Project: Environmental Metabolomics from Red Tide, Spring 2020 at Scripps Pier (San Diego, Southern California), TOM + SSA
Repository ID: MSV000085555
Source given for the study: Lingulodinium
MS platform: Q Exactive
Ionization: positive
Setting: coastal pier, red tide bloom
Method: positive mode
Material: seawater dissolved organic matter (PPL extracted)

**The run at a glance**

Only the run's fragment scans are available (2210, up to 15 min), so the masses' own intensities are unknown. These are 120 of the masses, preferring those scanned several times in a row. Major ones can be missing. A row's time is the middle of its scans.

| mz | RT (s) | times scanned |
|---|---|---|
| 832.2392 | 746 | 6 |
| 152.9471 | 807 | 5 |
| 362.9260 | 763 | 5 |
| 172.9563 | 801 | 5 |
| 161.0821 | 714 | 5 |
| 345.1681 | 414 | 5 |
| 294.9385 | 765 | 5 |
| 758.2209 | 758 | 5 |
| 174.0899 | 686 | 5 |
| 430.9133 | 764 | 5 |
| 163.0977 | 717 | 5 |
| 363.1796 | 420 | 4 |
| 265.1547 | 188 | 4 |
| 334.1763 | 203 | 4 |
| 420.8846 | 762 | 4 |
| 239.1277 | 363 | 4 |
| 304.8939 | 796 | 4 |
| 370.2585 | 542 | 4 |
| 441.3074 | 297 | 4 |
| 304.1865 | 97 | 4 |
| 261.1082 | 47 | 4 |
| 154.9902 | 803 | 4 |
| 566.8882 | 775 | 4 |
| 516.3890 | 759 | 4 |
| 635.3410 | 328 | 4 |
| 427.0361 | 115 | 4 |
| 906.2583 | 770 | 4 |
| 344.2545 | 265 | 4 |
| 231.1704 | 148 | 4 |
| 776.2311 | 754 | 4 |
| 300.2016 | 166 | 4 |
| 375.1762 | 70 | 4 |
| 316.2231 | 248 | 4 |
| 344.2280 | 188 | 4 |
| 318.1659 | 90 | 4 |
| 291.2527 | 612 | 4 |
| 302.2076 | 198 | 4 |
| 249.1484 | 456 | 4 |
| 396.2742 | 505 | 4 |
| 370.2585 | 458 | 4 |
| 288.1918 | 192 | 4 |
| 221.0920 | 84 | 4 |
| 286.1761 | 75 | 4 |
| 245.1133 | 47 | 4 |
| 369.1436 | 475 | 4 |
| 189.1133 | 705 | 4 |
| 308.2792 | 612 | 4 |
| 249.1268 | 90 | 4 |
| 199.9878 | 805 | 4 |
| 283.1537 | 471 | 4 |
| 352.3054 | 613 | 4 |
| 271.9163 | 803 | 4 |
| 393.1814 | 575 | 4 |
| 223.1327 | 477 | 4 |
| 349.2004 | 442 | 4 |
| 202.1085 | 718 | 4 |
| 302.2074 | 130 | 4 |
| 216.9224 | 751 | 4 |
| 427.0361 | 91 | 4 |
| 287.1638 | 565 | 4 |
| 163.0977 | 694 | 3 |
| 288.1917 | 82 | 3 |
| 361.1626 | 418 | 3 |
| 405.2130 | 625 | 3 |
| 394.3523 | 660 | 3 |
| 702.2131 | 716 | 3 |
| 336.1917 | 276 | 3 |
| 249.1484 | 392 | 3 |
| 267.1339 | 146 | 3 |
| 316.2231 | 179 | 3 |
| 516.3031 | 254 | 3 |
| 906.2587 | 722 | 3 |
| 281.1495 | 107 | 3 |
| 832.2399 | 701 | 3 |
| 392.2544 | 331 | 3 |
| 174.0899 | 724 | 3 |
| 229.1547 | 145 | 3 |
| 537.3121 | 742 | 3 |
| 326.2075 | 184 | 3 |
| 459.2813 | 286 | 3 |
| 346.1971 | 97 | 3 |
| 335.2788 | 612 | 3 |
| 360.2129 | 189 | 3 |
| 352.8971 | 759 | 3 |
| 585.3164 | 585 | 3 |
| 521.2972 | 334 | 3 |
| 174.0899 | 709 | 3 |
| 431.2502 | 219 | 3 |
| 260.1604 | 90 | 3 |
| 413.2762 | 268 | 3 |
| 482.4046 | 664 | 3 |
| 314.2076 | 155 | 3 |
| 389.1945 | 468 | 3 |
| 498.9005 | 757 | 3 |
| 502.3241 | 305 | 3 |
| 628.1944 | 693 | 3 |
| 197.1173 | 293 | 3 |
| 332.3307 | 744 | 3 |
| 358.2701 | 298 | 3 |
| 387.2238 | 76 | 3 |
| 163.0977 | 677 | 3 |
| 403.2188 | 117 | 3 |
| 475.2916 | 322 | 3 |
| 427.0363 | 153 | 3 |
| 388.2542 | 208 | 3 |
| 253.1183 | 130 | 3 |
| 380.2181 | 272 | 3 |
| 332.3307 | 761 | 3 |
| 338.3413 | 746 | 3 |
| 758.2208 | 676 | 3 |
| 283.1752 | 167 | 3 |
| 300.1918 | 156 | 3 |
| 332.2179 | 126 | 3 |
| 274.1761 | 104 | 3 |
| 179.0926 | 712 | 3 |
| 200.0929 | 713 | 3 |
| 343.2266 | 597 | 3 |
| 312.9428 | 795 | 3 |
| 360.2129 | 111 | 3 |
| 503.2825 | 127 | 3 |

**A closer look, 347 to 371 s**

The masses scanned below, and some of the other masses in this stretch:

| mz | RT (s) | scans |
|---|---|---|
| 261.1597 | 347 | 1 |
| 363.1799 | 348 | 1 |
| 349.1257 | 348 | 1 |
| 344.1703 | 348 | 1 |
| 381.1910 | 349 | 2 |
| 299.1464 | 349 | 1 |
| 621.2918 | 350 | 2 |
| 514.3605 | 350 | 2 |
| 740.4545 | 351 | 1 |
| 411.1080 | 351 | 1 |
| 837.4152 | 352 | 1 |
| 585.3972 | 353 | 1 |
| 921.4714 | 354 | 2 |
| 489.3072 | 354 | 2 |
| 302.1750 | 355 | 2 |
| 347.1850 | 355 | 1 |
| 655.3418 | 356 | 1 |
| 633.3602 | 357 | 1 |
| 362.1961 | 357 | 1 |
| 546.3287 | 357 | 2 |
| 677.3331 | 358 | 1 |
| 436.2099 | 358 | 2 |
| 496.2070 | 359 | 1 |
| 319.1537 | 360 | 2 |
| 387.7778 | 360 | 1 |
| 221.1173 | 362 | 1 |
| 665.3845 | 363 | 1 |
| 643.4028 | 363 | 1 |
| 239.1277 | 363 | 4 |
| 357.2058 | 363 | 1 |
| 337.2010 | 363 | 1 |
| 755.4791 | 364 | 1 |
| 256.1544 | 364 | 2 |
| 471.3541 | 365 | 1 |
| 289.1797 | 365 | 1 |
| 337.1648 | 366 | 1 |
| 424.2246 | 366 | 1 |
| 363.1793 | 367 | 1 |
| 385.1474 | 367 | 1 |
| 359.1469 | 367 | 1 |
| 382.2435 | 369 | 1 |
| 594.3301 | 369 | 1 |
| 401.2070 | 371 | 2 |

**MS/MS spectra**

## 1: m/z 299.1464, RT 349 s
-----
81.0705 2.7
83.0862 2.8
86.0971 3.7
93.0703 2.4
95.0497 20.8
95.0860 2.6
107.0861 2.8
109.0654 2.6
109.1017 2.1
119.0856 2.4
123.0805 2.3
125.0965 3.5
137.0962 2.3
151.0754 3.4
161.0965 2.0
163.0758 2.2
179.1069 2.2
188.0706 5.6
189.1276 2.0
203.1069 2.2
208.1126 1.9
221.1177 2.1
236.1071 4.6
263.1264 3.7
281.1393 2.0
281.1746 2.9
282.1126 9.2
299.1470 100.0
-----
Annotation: Neutral losses: 2 H2O to 263.1264. By mass alone: 137.0962 C9H13O+, 125.0965 C8H13O+, 123.0805 C8H11O+, 119.0856 C9H11+, 109.1017 C8H13+, 109.0654 C7H9O+, 107.0861 C8H11+, 95.0860 C7H11+, 95.0497 C6H7O+, 93.0703 C7H9+, 86.0971 C5H12N+, 83.0862 C6H11+, 81.0705 C6H9+. No formula scored well. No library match.

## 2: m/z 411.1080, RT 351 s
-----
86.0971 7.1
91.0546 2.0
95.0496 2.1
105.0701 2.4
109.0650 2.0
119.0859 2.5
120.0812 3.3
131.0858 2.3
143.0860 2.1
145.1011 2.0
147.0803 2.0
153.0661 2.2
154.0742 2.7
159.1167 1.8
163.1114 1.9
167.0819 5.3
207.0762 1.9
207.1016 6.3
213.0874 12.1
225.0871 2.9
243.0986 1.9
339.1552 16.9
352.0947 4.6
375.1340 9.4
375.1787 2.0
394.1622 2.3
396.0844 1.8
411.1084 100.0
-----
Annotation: By mass alone: 167.0819 C8H11N2O2+, 159.1167 C12H15+, 153.0661 C7H9N2O2+, 145.1011 C11H13+, 143.0860 C11H11+, 131.0858 C10H11+, 120.0812 C8H10N+, 119.0859 C9H11+, 109.0650 C7H9O+, 105.0701 C8H9+, 95.0496 C6H7O+, 91.0546 C7H7+, 86.0971 C5H12N+. No formula scored well. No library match.

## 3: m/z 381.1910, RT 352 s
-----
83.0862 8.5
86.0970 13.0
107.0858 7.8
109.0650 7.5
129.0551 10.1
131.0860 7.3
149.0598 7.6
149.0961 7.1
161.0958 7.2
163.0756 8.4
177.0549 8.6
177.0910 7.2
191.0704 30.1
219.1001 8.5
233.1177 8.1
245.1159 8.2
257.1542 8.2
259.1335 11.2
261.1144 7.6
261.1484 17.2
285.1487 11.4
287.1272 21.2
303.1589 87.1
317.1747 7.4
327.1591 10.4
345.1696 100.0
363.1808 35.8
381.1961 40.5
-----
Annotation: Neutral losses: H2O to 363.1808, 2 H2O to 345.1696, 3 H2O to 327.1591. By mass alone: 131.0860 C10H11+, 129.0551 C6H9O3+, 109.0650 C7H9O+, 107.0858 C8H11+, 86.0970 C5H12N+, 83.0862 C6H11+. No formula scored well. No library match.

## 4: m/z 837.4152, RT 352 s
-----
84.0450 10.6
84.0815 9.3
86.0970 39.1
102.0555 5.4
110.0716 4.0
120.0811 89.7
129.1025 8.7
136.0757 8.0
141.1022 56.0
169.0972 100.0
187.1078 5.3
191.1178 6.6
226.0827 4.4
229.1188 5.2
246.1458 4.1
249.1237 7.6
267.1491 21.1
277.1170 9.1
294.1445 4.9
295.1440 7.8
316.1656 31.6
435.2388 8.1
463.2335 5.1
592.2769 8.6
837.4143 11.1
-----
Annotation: Likely formula C41H56N8O11 ([M+H]+, ion C41H57N8O11+). This scan alone may not settle the call.
Annotated peaks: m/z 84.0450 C4H6NO+; m/z 84.0815 C5H10N+; m/z 86.0970 C5H12N+; m/z 102.0555 C4H8NO2+; m/z 110.0716 C5H8N3+; m/z 120.0811 C8H10N+; m/z 129.1025 C6H13N2O+; m/z 136.0757 C8H10NO+; m/z 141.1022 C7H13N2O+; m/z 169.0972 C8H13N2O2+; m/z 187.1078 C8H15N2O3+; m/z 191.1178 C11H15N2O+; m/z 226.0827 C9H12N3O4+; m/z 229.1188 C10H17N2O4+; m/z 249.1237 C13H17N2O3+; m/z 267.1491 C17H19N2O+; m/z 277.1170 C10H13N8O2+; m/z 294.1445 C14H20N3O4+; m/z 295.1440 C18H19N2O2+; m/z 316.1656 C17H22N3O3+; m/z 837.4143 C41H57N8O11+ (precursor)

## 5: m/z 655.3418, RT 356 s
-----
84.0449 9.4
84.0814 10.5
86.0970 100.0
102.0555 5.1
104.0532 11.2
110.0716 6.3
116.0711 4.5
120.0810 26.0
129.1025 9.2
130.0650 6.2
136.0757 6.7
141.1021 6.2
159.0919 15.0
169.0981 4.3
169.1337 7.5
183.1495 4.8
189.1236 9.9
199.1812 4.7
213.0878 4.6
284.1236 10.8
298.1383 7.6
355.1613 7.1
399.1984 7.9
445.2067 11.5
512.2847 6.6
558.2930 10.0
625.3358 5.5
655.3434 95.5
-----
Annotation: Likely formula C31H48N6O8 ([M+Na]+, ion C31H48N6NaO8+). Class: Polypeptides. This ion alone may not settle the call.
Annotated peaks: m/z 84.0449 C4H6NO+; m/z 84.0814 C5H10N+; m/z 86.0970 C5H12N+; m/z 102.0555 C4H8NO2+; m/z 110.0716 C5H8N3+; m/z 116.0711 C5H10NO2+; m/z 120.0810 C8H10N+; m/z 129.1025 C6H13N2O+; m/z 130.0650 C9H8N+; m/z 136.0757 C8H10NO+; m/z 141.1021 C7H13N2O+; m/z 159.0919 C10H11N2+; m/z 169.1337 C9H17N2O+; m/z 183.1495 C10H19N2O+; m/z 189.1236 C8H17N2O3+; m/z 199.1812 C11H23N2O+; m/z 298.1383 C11H21N3NaO5+; m/z 355.1613 C15H23N4O6+; m/z 512.2847 C25H39N5NaO5+; m/z 625.3358 C30H46N6NaO7+ (loss of CH2O); m/z 655.3434 C31H48N6NaO8+ (precursor)

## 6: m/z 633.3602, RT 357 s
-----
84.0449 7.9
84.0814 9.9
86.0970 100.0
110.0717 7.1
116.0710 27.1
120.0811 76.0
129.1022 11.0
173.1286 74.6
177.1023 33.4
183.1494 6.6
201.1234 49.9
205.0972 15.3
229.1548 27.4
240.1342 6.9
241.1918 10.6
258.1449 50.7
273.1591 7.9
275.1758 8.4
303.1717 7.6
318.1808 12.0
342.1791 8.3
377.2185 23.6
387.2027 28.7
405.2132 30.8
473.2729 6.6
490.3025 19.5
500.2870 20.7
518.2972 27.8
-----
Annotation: Elutes with scan 5, and the two masses fit one molecule, C31H48N6O8, as [M+Na]+ there and [M+H]+ here. So this ion is probably C31H49N6O8+.
Annotated peaks: m/z 84.0449 C4H6NO+; m/z 84.0814 C5H10N+; m/z 86.0970 C5H12N+; m/z 110.0717 C5H8N3+; m/z 116.0710 C5H10NO2+; m/z 120.0811 C8H10N+; m/z 129.1022 C6H13N2O+; m/z 173.1286 C8H17N2O2+; m/z 177.1023 C10H13N2O+; m/z 183.1494 C10H19N2O+; m/z 201.1234 C9H17N2O3+; m/z 205.0972 C11H13N2O2+; m/z 229.1548 C11H21N2O3+; m/z 240.1342 C11H18N3O3+; m/z 241.1918 C13H25N2O2+; m/z 258.1449 C11H20N3O4+; m/z 275.1758 C16H23N2O2+; m/z 303.1717 C17H23N2O3+; m/z 318.1808 C17H24N3O3+; m/z 405.2132 C20H29N4O5+; m/z 473.2729 C20H37N6O7+; m/z 490.3025 C25H40N5O5+; m/z 500.2870 C26H38N5O5+; m/z 518.2972 C26H40N5O6+

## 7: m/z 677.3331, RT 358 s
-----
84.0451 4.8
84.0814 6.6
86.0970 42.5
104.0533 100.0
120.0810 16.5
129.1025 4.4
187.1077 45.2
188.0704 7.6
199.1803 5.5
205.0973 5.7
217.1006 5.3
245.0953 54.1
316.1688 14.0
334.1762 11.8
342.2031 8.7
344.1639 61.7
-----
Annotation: By mass alone: 120.0810 C8H10N+, 86.0970 C5H12N+, 84.0814 C5H10N+. No formula scored well. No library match.

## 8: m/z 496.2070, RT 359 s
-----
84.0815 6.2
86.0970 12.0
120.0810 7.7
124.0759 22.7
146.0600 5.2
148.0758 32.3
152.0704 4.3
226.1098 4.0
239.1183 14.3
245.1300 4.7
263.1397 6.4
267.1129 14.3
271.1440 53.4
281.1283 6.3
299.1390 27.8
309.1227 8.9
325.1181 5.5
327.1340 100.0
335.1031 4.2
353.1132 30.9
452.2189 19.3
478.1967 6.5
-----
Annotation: Likely formula C26H29N3O7 ([M+H]+, ion C26H30N3O7+). Class: Tetrapyrroles and derivatives.
Annotated peaks: m/z 84.0815 C5H10N+; m/z 86.0970 C5H12N+; m/z 120.0810 C8H10N+; m/z 124.0759 C7H10NO+; m/z 146.0600 C9H8NO+; m/z 148.0758 C9H10NO+; m/z 152.0704 C8H10NO2+; m/z 239.1183 C15H15N2O+; m/z 245.1300 C14H17N2O2+; m/z 263.1397 C14H19N2O3+; m/z 267.1129 C16H15N2O2+; m/z 271.1440 C16H19N2O2+; m/z 281.1283 C17H17N2O2+; m/z 299.1390 C17H19N2O3+; m/z 309.1227 C18H17N2O3+; m/z 325.1181 C18H17N2O4+; m/z 327.1340 C18H19N2O4+; m/z 335.1031 C19H15N2O4+; m/z 353.1132 C19H17N2O5+; m/z 452.2189 C25H30N3O5+ (loss of CO2); m/z 478.1967 C26H28N3O6+ (loss of H2O)

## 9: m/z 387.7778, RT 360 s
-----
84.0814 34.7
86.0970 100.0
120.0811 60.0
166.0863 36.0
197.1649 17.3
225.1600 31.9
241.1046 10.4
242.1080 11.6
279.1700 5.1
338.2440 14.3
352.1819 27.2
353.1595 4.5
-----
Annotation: By mass alone: 120.0811 C8H10N+, 86.0970 C5H12N+, 84.0814 C5H10N+. No formula scored well. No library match.

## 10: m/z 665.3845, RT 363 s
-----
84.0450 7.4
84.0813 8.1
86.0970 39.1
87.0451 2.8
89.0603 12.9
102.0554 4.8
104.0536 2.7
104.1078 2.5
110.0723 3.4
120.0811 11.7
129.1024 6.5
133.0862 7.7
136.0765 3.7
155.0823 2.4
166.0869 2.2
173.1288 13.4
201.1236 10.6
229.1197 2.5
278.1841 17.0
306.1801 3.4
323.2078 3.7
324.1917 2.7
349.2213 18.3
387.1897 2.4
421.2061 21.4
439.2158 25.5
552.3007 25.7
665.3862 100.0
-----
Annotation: Likely formula C30H54N6O9 ([M+Na]+, ion C30H54N6NaO9+). Class: Carboxylic acids and derivatives. This ion alone may not settle the call.
Annotated peaks: m/z 84.0450 C4H6NO+; m/z 84.0813 C5H10N+; m/z 86.0970 C5H12N+; m/z 87.0451 C4H7O2+; m/z 89.0603 C4H9O2+; m/z 102.0554 C4H8NO2+; m/z 104.1078 C5H14NO+; m/z 110.0723 C5H8N3+; m/z 120.0811 C8H10N+; m/z 129.1024 C6H13N2O+; m/z 133.0862 C6H13O3+; m/z 136.0765 C8H10NO+; m/z 155.0823 C7H11N2O2+; m/z 166.0869 C9H12NO2+; m/z 173.1288 C8H17N2O2+; m/z 201.1236 C9H17N2O3+; m/z 278.1841 C13H25N3NaO2+; m/z 306.1801 C14H25N3NaO3+; m/z 324.1917 C16H26N3O4+; m/z 552.3007 C24H43N5NaO8+; m/z 665.3862 C30H54N6NaO9+ (precursor)

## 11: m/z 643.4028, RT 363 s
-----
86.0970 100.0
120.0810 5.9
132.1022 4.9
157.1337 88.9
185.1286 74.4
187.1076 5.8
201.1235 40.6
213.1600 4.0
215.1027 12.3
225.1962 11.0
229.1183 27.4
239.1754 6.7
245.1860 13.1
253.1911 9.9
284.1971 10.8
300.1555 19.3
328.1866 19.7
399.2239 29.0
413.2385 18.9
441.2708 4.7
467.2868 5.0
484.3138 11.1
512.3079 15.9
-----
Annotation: Appears at about the same time as scan 10, and the two masses fit one molecule, C30H54N6O9, as [M+Na]+ there and [M+H]+ here. That would make the ion C30H55N6O9+.
Annotated peaks: m/z 86.0970 C5H12N+; m/z 120.0810 C8H10N+; m/z 132.1022 C6H14NO2+; m/z 157.1337 C8H17N2O+; m/z 185.1286 C9H17N2O2+; m/z 187.1076 C8H15N2O3+; m/z 201.1235 C9H17N2O3+; m/z 213.1600 C11H21N2O2+; m/z 215.1027 C9H15N2O4+; m/z 225.1962 C13H25N2O+; m/z 229.1183 C10H17N2O4+; m/z 239.1754 C13H23N2O2+; m/z 245.1860 C12H25N2O3+; m/z 253.1911 C14H25N2O2+; m/z 284.1971 C14H26N3O3+; m/z 300.1555 C13H22N3O5+; m/z 328.1866 C15H26N3O5+; m/z 399.2239 C18H31N4O6+; m/z 413.2385 C19H33N4O6+; m/z 441.2708 C21H37N4O6+; m/z 467.2868 C23H39N4O6+; m/z 484.3138 C23H42N5O6+; m/z 512.3079 C24H42N5O7+

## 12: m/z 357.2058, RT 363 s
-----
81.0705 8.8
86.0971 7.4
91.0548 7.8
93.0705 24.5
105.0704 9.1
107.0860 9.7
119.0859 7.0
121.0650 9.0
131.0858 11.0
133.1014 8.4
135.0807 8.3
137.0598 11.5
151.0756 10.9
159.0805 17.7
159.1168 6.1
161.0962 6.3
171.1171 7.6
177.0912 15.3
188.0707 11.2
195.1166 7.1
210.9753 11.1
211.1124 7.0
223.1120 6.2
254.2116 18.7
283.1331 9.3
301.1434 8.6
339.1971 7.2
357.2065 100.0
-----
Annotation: Neutral losses: H2O to 339.1971, C4H8 to 301.1434. By mass alone: 171.1171 C13H15+, 159.1168 C12H15+, 135.0807 C9H11O+, 133.1014 C10H13+, 131.0858 C10H11+, 121.0650 C8H9O+, 119.0859 C9H11+, 107.0860 C8H11+, 105.0704 C8H9+, 93.0705 C7H9+, 91.0548 C7H7+, 86.0971 C5H12N+, 81.0705 C6H9+. No formula scored well. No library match.

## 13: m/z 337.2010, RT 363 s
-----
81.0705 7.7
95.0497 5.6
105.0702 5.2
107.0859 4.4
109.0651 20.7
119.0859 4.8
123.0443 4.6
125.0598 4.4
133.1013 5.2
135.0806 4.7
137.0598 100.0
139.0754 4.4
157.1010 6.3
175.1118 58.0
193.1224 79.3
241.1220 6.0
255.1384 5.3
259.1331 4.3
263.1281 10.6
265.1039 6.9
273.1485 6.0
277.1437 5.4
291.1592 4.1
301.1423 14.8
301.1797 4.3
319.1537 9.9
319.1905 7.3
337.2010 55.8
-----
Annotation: Best ion formula, uncertain: C19H29O5+.
Annotated peaks: m/z 81.0705 C6H9+; m/z 95.0497 C6H7O+; m/z 105.0702 C8H9+; m/z 107.0859 C8H11+; m/z 109.0651 C7H9O+; m/z 119.0859 C9H11+; m/z 123.0443 C7H7O2+; m/z 125.0598 C7H9O2+; m/z 133.1013 C10H13+; m/z 135.0806 C9H11O+; m/z 137.0598 C8H9O2+; m/z 139.0754 C8H11O2+; m/z 157.1010 C12H13+; m/z 175.1118 C12H15O+; m/z 193.1224 C12H17O2+; m/z 241.1220 C16H17O2+; m/z 255.1384 C17H19O2+; m/z 259.1331 C16H19O3+; m/z 263.1281 C15H19O4+ (loss of C4H10O); m/z 273.1485 C17H21O3+; m/z 277.1437 C16H21O4+ (loss of C3H8O); m/z 291.1592 C17H23O4+ (loss of C2H6O); m/z 301.1797 C19H25O3+ (loss of 2 H2O); m/z 319.1905 C19H27O4+ (loss of H2O); m/z 337.2010 C19H29O5+ (precursor)

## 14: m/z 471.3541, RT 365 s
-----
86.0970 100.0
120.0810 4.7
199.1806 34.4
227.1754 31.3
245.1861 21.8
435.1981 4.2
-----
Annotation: Likely formula C24H46N4O5 ([M+H]+, ion C24H47N4O5+).
Annotated peaks: m/z 86.0970 C5H12N+; m/z 120.0810 C8H10N+; m/z 199.1806 C11H23N2O+; m/z 227.1754 C12H23N2O2+; m/z 245.1861 C12H25N2O3+

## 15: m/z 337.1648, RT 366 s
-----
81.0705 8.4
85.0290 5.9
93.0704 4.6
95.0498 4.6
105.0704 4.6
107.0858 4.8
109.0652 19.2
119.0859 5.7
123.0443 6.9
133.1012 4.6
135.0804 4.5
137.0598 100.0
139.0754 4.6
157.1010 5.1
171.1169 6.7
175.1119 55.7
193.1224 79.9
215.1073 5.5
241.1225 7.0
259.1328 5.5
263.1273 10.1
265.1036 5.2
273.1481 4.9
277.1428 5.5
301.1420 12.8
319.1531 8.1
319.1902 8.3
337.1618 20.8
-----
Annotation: Likely formula C18H24O6 ([M+H]+, ion C18H25O6+).
Annotated peaks: m/z 81.0705 C6H9+; m/z 85.0290 C4H5O2+; m/z 93.0704 C7H9+; m/z 95.0498 C6H7O+; m/z 105.0704 C8H9+; m/z 107.0858 C8H11+; m/z 109.0652 C7H9O+; m/z 119.0859 C9H11+; m/z 123.0443 C7H7O2+; m/z 133.1012 C10H13+; m/z 135.0804 C9H11O+; m/z 137.0598 C8H9O2+; m/z 139.0754 C8H11O2+; m/z 157.1010 C12H13+; m/z 171.1169 C13H15+; m/z 175.1119 C12H15O+; m/z 193.1224 C12H17O2+; m/z 215.1073 C14H15O2+; m/z 241.1225 C16H17O2+; m/z 259.1328 C16H19O3+ (loss of C2H6O3); m/z 263.1273 C15H19O4+ (loss of C3H6O2); m/z 273.1481 C17H21O3+ (loss of CH2O2 + H2O); m/z 277.1428 C16H21O4+ (loss of C2H4O2); m/z 319.1531 C18H23O5+ (loss of H2O); m/z 337.1618 C18H25O6+ (precursor)

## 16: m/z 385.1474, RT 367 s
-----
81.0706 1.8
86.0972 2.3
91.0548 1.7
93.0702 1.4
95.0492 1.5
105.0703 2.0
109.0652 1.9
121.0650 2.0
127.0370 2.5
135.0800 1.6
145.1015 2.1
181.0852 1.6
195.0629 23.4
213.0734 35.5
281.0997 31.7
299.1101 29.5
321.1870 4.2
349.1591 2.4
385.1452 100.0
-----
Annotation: Likely formula C16H26O9 ([M+Na]+, ion C16H26NaO9+).
Ranked candidates for C16H26O9 [M+Na]+: CC(O)CC(=O)OC(C)CC(=O)OC(C)CC(=O)OC(C)CC(=O)O: 0.46; CCC(O)C(=O)OC(CC)C(=O)OC(CC)C(=O)OC(CC)C(=O)O: 0.04; not listed: 0.50
Annotated peaks: m/z 81.0706 C6H9+; m/z 91.0548 C7H7+; m/z 93.0702 C7H9+; m/z 95.0492 C6H7O+; m/z 105.0703 C8H9+; m/z 109.0652 C7H9O+; m/z 121.0650 C8H9O+; m/z 127.0370 C4H8NaO3+; m/z 135.0800 C9H11O+; m/z 145.1015 C11H13+; m/z 195.0629 C8H12NaO4+; m/z 213.0734 C8H14NaO5+; m/z 281.0997 C12H18NaO6+; m/z 299.1101 C12H20NaO7+ (loss of C4H6O2); m/z 385.1452 C16H26NaO9+ (precursor)

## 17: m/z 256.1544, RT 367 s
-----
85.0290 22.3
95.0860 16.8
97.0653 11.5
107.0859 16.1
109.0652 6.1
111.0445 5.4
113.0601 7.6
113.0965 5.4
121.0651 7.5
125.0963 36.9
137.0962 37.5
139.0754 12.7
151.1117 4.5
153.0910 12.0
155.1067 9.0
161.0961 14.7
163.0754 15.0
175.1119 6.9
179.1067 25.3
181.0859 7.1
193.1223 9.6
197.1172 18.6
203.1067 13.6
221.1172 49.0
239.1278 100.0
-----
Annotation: Likely formula C13H18O4 ([M+NH4]+, ion C13H22NO4+).
Annotated peaks: m/z 85.0290 C4H5O2+; m/z 95.0860 C7H11+; m/z 97.0653 C6H9O+; m/z 107.0859 C8H11+; m/z 109.0652 C7H9O+; m/z 111.0445 C6H7O2+; m/z 113.0601 C6H9O2+; m/z 113.0965 C7H13O+; m/z 121.0651 C8H9O+; m/z 125.0963 C8H13O+; m/z 137.0962 C9H13O+; m/z 139.0754 C8H11O2+; m/z 151.1117 C10H15O+; m/z 153.0910 C9H13O2+; m/z 155.1067 C9H15O2+; m/z 161.0961 C11H13O+; m/z 163.0754 C10H11O2+; m/z 175.1119 C12H15O+; m/z 179.1067 C11H15O2+ (loss of C2H7NO2); m/z 181.0859 C10H13O3+ (loss of C3H9NO); m/z 193.1223 C12H17O2+ (loss of CH5NO2); m/z 197.1172 C11H17O3+ (loss of C2H5NO); m/z 203.1067 C13H15O2+ (loss of 2 H2O + NH3); m/z 221.1172 C13H17O3+ (loss of H2O + NH3); m/z 239.1278 C13H19O4+ (loss of NH3)

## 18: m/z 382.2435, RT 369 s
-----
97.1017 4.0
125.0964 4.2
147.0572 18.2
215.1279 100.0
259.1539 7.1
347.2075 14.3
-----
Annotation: Likely formula C17H32O8 ([M+NH4]+, ion C17H36NO8+). Some main peaks are unassigned, so the spectrum may be mixed.

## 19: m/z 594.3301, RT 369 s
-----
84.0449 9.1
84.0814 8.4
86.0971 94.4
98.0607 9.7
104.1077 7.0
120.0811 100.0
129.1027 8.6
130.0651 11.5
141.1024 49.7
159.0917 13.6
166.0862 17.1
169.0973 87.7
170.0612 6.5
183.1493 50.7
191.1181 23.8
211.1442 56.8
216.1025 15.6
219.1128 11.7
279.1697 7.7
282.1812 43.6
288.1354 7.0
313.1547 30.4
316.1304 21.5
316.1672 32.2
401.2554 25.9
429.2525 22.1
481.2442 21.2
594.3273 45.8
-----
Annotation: Likely formula C32H43N5O6 ([M+H]+, ion C32H44N5O6+). Class: Polypeptides.
Annotated peaks: m/z 84.0449 C4H6NO+; m/z 84.0814 C5H10N+; m/z 86.0971 C5H12N+; m/z 98.0607 C5H8NO+; m/z 104.1077 C5H14NO+; m/z 120.0811 C8H10N+; m/z 129.1027 C6H13N2O+; m/z 130.0651 C9H8N+; m/z 141.1024 C7H13N2O+; m/z 159.0917 C10H11N2+; m/z 166.0862 C9H12NO2+; m/z 169.0973 C8H13N2O2+; m/z 170.0612 C11H8NO+; m/z 183.1493 C10H19N2O+; m/z 191.1181 C11H15N2O+; m/z 211.1442 C11H19N2O2+; m/z 216.1025 C13H14NO2+; m/z 219.1128 C12H15N2O2+; m/z 282.1812 C14H24N3O3+; m/z 288.1354 C15H18N3O3+; m/z 313.1547 C18H21N2O3+; m/z 316.1304 C16H18N3O4+; m/z 401.2554 C22H33N4O3+; m/z 481.2442 C26H33N4O5+; m/z 594.3273 C32H44N5O6+ (precursor)

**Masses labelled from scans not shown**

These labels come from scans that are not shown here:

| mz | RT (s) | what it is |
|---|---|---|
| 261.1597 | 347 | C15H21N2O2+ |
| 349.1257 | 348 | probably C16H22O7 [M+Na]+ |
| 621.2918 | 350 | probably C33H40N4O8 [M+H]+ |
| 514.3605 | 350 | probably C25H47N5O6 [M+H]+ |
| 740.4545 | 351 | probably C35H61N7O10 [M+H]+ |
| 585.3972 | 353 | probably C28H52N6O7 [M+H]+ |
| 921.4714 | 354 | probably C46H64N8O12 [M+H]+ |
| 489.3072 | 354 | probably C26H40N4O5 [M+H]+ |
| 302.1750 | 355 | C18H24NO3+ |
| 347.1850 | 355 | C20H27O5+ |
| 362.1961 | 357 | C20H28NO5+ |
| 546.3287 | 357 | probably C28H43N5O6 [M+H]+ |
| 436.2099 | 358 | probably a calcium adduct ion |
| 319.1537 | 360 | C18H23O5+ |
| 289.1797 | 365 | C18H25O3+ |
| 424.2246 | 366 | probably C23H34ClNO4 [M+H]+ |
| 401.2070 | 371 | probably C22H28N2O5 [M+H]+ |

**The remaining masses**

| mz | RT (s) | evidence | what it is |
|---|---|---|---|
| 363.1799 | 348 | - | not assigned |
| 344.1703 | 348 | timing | probably [M+NH4]+ of the molecule that gives 349.1257 (C16H22O7) |
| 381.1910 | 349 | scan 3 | not assigned |
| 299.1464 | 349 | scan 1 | not assigned |
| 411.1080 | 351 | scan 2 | not assigned |
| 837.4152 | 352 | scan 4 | probably C41H56N8O11 [M+H]+ |
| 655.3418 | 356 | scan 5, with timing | probably [M+Na]+ of the molecule that gives 633.3602 (C31H48N6O8) |
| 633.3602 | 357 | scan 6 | probably C31H48N6O8 [M+H]+ |
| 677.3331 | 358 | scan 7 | not assigned |
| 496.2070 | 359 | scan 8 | probably C26H29N3O7 [M+H]+ |
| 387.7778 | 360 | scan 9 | not assigned |
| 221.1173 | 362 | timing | probably [M+H-H2O]+ of the molecule that gives 256.1544 (C13H18O4) |
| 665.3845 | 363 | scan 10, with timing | probably [M+Na]+ of the molecule that gives 643.4028 (C30H54N6O9) |
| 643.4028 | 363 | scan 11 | probably C30H54N6O9 [M+H]+ |
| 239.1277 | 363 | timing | probably [M+H]+ of the molecule that gives 256.1544 (C13H18O4) |
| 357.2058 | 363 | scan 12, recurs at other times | not assigned (perhaps background, or a peak's tail) |
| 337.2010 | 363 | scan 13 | tentatively C19H29O5+ |
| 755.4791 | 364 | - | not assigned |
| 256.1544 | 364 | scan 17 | probably C13H18O4 [M+NH4]+ |
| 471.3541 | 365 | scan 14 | probably C24H46N4O5 [M+H]+ |
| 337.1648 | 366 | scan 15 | probably C18H24O6 [M+H]+ |
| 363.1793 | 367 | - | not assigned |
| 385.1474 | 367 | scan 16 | probably C16H26O9 [M+Na]+ |
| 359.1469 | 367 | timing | probably [M+Na]+ of the molecule that gives 337.1648 (C18H24O6) |
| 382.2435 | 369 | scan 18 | probably C17H32O8 [M+NH4]+ (the spectrum may be mixed) |
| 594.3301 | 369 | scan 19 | probably C32H43N5O6 [M+H]+ |

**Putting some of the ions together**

- At 348 s, 2 masses probably come from one molecule, C16H22O7: 349.1257 [M+Na]+ and 344.1703 [M+NH4]+.
- At 357 s, 2 masses probably come from one molecule, C31H48N6O8: 633.3602 [M+H]+ and 655.3418 [M+Na]+.
- At 363 s, 2 masses probably come from one molecule, C30H54N6O9: 643.4028 [M+H]+ and 665.3845 [M+Na]+.
- At 364 s, 3 masses probably come from one molecule, C13H18O4: 256.1544 [M+NH4]+, 239.1277 [M+H]+ and 221.1173 [M+H-H2O]+.
- At 366 s, 2 masses probably come from one molecule, C18H24O6: 337.1648 [M+H]+ and 359.1469 [M+Na]+.